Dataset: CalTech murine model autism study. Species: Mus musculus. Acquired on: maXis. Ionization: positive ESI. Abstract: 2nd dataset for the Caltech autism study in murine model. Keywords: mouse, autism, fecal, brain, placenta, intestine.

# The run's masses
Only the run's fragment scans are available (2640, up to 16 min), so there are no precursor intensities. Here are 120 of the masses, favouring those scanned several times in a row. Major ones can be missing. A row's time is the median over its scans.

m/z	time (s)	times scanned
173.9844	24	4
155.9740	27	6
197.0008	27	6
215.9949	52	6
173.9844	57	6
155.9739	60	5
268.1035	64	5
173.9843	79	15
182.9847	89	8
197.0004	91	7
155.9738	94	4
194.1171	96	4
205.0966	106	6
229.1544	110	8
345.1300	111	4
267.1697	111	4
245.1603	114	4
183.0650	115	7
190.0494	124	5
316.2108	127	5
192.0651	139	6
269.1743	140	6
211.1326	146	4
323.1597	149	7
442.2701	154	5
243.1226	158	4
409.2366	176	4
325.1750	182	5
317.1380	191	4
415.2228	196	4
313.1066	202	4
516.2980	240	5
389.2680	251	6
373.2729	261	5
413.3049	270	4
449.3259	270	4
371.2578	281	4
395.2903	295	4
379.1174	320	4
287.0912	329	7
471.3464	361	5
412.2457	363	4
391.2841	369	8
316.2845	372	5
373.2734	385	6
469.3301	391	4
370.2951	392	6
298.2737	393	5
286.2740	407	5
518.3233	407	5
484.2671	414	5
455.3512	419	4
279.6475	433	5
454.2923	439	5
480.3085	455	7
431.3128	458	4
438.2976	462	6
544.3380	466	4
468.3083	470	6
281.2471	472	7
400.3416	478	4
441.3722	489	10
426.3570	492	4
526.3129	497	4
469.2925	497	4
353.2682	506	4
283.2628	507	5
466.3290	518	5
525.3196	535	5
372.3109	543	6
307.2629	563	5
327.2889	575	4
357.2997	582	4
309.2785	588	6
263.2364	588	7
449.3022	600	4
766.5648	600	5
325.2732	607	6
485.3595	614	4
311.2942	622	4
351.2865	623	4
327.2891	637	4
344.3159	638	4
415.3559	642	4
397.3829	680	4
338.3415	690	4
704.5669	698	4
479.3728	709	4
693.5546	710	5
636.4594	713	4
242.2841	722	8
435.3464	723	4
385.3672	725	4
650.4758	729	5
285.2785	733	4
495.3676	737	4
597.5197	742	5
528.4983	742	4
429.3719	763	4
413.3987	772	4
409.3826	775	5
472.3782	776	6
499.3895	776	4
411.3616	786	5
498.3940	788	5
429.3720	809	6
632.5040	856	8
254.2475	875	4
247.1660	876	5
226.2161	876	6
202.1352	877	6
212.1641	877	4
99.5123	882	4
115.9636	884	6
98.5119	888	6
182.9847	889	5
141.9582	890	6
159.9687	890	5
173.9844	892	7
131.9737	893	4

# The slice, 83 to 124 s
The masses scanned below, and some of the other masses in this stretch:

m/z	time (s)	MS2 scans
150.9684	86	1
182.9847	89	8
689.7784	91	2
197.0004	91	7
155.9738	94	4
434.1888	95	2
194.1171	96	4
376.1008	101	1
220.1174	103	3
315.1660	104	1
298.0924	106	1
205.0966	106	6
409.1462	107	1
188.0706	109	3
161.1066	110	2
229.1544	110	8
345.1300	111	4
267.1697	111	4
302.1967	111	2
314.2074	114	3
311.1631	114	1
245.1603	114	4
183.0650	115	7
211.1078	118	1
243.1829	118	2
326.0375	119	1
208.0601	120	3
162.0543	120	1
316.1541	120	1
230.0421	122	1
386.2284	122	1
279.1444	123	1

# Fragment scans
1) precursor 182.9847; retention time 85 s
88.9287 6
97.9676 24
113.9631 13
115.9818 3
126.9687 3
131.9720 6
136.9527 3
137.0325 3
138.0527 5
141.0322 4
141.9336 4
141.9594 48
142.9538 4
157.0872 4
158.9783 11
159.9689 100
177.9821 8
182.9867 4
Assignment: Reads as inorganic or metal-containing ion. (p = 0.80)

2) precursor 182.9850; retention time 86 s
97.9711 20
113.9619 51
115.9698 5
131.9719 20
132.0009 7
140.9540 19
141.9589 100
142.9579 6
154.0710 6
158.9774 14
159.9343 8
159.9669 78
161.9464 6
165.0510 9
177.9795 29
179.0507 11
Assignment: Reads as inorganic or metal-containing ion. (p = 0.80)

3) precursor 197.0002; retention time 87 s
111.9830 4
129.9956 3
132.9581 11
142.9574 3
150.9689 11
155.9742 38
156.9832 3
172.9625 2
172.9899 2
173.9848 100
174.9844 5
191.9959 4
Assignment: Reads as inorganic or metal-containing ion. (p = 0.80)

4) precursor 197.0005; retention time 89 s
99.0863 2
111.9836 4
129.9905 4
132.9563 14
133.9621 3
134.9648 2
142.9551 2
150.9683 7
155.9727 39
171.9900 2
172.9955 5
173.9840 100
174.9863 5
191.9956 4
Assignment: Reads as inorganic or metal-containing ion. (p = 0.80)

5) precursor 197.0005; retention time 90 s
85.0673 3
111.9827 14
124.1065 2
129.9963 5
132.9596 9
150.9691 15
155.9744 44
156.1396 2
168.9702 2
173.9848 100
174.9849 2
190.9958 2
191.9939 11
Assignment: Reads as inorganic or metal-containing ion. (p = 0.80)

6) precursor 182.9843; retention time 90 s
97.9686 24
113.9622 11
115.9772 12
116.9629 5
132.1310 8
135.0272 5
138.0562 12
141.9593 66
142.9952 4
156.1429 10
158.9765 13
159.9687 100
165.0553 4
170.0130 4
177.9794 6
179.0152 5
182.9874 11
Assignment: Reads as inorganic or metal-containing ion. (p = 0.80)

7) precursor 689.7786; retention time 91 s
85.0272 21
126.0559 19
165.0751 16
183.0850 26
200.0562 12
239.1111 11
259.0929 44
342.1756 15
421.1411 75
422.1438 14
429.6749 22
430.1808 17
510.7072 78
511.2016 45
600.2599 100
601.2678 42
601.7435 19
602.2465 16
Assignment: By mass alone: 165.0751 C6H13O5+.

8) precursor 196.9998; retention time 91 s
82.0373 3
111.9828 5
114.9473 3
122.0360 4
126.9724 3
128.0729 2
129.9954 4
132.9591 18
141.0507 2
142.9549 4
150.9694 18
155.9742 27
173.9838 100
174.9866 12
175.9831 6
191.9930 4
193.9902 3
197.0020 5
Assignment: Reads as inorganic or metal-containing ion. (p = 0.80)

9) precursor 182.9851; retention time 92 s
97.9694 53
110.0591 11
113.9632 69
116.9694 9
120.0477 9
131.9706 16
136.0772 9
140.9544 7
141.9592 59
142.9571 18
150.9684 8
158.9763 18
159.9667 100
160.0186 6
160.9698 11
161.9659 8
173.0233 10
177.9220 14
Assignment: Reads as inorganic or metal-containing ion. (p = 0.80)

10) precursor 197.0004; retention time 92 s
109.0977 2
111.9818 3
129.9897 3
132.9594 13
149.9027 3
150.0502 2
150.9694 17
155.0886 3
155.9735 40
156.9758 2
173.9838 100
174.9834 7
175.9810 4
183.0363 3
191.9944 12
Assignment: Reads as inorganic or metal-containing ion. (p = 0.80)

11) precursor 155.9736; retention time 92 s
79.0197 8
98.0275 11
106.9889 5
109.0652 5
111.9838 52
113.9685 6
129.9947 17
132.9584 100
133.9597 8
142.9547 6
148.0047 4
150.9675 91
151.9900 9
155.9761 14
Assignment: Reads as inorganic or metal-containing ion. (p = 0.80)

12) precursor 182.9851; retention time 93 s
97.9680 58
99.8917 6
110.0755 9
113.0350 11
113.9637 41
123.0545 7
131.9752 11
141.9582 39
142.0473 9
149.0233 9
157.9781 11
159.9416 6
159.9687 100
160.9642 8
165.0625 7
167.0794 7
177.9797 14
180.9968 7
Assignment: Reads as inorganic or metal-containing ion. (p = 0.80)

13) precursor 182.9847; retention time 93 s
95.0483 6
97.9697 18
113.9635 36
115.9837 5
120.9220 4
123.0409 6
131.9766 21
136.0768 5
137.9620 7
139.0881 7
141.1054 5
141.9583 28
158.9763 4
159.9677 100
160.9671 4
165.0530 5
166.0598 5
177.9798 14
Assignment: Reads as inorganic or metal-containing ion. (p = 0.80)

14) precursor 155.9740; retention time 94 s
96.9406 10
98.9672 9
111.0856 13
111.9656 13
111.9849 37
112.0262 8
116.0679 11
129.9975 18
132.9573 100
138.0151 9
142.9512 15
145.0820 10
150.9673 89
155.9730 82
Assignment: Reads as inorganic or metal-containing ion. (p = 0.80)

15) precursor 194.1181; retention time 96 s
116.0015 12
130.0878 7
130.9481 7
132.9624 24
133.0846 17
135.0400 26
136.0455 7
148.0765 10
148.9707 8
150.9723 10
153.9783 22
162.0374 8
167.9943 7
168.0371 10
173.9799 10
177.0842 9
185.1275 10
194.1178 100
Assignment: Best ion formula, uncertain: C11H16NO2+. This scan alone may not settle the call. Much of the strong signal is not assigned to this ion.

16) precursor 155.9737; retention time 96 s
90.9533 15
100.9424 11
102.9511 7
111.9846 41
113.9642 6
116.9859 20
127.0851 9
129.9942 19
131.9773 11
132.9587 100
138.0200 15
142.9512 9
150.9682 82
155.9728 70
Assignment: Reads as inorganic or metal-containing ion. (p = 0.80)

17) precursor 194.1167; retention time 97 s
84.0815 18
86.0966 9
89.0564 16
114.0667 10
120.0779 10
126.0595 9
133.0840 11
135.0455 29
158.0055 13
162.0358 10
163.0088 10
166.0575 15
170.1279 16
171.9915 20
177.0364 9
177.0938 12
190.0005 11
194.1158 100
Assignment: Best ion formula, uncertain: C11H16NO2+. This scan alone may not settle the call.

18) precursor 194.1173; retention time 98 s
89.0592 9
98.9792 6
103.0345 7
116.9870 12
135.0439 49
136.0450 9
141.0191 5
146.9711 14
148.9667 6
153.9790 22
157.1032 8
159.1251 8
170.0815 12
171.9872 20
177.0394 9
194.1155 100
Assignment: Best ion formula, uncertain: C11H16NO2+.

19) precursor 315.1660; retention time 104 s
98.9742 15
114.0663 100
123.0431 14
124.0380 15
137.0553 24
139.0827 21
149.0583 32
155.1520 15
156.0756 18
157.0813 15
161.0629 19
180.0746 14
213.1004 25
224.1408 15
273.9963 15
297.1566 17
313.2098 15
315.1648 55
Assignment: By mass alone: 156.0756 C6H10N3O2+.

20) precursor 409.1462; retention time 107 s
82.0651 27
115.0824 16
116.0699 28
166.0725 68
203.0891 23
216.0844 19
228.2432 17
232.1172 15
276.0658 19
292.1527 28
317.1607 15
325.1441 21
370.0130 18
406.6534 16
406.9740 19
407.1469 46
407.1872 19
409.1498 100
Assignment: By mass alone: 116.0699 C5H10NO2+, 82.0651 C5H8N+.

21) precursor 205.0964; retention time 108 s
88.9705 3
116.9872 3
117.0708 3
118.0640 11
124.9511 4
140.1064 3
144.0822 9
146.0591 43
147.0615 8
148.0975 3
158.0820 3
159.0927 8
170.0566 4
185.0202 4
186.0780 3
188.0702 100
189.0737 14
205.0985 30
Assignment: Likely Tryptophan, NC(Cc1c[nH]c2ccccc12)C(=O)O (C11H12N2O2, [M+H]+). This scan alone may not settle the call. (p = 0.87).
Candidates for C11H12N2O2 [M+H]+, with the chance of each: 87% Tryptophan, NC(Cc1c[nH]c2ccccc12)C(=O)O; 13% none of these
Assigned peaks: 118.0640: C8H8N+ (piece *c1c[nH]c2ccccc12); 146.0591: C9H8NO+ (C2H5NO lost); 188.0702: C11H10NO2+ (NH3 lost); 205.0985: precursor

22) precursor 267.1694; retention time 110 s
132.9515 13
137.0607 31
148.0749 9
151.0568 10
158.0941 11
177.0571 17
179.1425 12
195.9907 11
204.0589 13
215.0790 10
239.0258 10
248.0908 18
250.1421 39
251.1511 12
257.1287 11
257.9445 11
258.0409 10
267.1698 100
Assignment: Ion formula C14H23N2O3+; adduct and structure open. This scan alone may not settle the call.

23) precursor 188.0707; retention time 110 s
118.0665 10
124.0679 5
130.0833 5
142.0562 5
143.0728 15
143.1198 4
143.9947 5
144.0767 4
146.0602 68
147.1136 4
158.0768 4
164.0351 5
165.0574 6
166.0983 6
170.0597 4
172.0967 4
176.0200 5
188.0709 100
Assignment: Comes out with scan 21, and the two masses fit one molecule, C11H12N2O2, as [M+H]+ there and [M+H-NH3]+ here. The ion is then C11H10NO2+.
Assigned peaks: 143.0728: C10H9N+•; 146.0602: C9H8NO+ (C2H2O lost); 170.0597: C11H8NO+ (H2O lost); 188.0709: precursor

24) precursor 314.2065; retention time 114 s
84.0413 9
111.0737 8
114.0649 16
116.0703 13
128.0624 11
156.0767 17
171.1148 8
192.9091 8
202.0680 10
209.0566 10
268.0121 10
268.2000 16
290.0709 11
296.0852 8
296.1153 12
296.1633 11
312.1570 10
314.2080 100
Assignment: Best ion formula, uncertain: C15H28N3O4+. Another ion of the same compound would help confirm this.

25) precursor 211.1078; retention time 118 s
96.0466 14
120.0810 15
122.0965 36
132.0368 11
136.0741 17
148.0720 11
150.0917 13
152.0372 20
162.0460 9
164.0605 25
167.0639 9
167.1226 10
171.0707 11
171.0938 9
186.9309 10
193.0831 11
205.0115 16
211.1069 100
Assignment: Best ion formula, uncertain: C10H15N2O3+. This scan alone may not settle the call.

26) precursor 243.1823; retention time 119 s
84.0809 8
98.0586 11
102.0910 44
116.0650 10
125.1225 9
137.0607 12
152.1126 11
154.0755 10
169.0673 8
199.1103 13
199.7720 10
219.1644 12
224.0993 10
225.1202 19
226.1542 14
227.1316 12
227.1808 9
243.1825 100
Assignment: Precursor loses NH3 to 226.1542. By mass alone: 102.0910 C5H12NO+, 84.0809 C5H10N+. Often a marker: 84.0809 (lysine or pipecolate immonium); isomers are possible.

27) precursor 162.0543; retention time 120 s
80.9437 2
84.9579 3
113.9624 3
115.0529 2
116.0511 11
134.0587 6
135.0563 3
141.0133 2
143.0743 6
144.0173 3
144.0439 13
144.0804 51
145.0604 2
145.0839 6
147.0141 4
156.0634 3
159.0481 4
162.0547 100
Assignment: Ion formula C9H8NO2+; adduct and structure open. Possibly formed in the source.

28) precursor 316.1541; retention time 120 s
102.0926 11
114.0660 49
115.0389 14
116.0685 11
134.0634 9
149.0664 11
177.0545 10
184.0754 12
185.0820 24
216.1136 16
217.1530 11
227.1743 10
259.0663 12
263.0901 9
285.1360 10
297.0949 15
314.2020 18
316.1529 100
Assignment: Best ion formula, uncertain: C18H22NO4+.

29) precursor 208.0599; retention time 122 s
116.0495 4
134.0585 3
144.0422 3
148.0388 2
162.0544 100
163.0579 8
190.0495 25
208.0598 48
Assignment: Ion formula C10H10NO4+; adduct and structure open. (p = 1.00).
Assigned peaks: 162.0544: C9H8NO2+ (CH2O2 lost); 190.0495: C10H8NO3+ (H2O lost); 208.0598: precursor

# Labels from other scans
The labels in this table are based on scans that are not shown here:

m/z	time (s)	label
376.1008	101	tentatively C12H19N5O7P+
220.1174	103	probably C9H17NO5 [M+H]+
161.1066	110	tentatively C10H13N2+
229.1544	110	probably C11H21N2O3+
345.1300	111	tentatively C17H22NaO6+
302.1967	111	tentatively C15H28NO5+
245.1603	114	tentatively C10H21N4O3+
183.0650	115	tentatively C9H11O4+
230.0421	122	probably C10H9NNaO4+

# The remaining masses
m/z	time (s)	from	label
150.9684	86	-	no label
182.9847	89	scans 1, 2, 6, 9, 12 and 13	probably an inorganic or metal-containing ion
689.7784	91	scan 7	no label
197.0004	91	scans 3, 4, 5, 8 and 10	probably an inorganic or metal-containing ion
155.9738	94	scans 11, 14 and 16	probably an inorganic or metal-containing ion
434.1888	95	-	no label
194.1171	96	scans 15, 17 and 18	tentatively C11H16NO2+ (the spectrum may be mixed)
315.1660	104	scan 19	no label
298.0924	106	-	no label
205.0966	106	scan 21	likely Tryptophan, C11H12N2O2 [M+H]+
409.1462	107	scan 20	no label
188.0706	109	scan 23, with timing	probably [M+H-NH3]+ of the molecule that gives 205.0966 (likely Tryptophan)
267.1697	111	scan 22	probably C14H23N2O3+
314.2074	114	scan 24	tentatively C15H28N3O4+
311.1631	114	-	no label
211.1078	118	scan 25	tentatively C10H15N2O3+
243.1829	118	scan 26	no label
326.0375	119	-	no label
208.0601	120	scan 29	C10H10NO4+
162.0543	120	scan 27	probably C9H8NO2+
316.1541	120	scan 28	tentatively C18H22NO4+
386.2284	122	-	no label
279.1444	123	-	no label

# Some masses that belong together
- At 106 s, 2 masses probably come from one molecule, likely Tryptophan (C11H12N2O2): 205.0966 [M+H]+ and 188.0706 [M+H-NH3]+.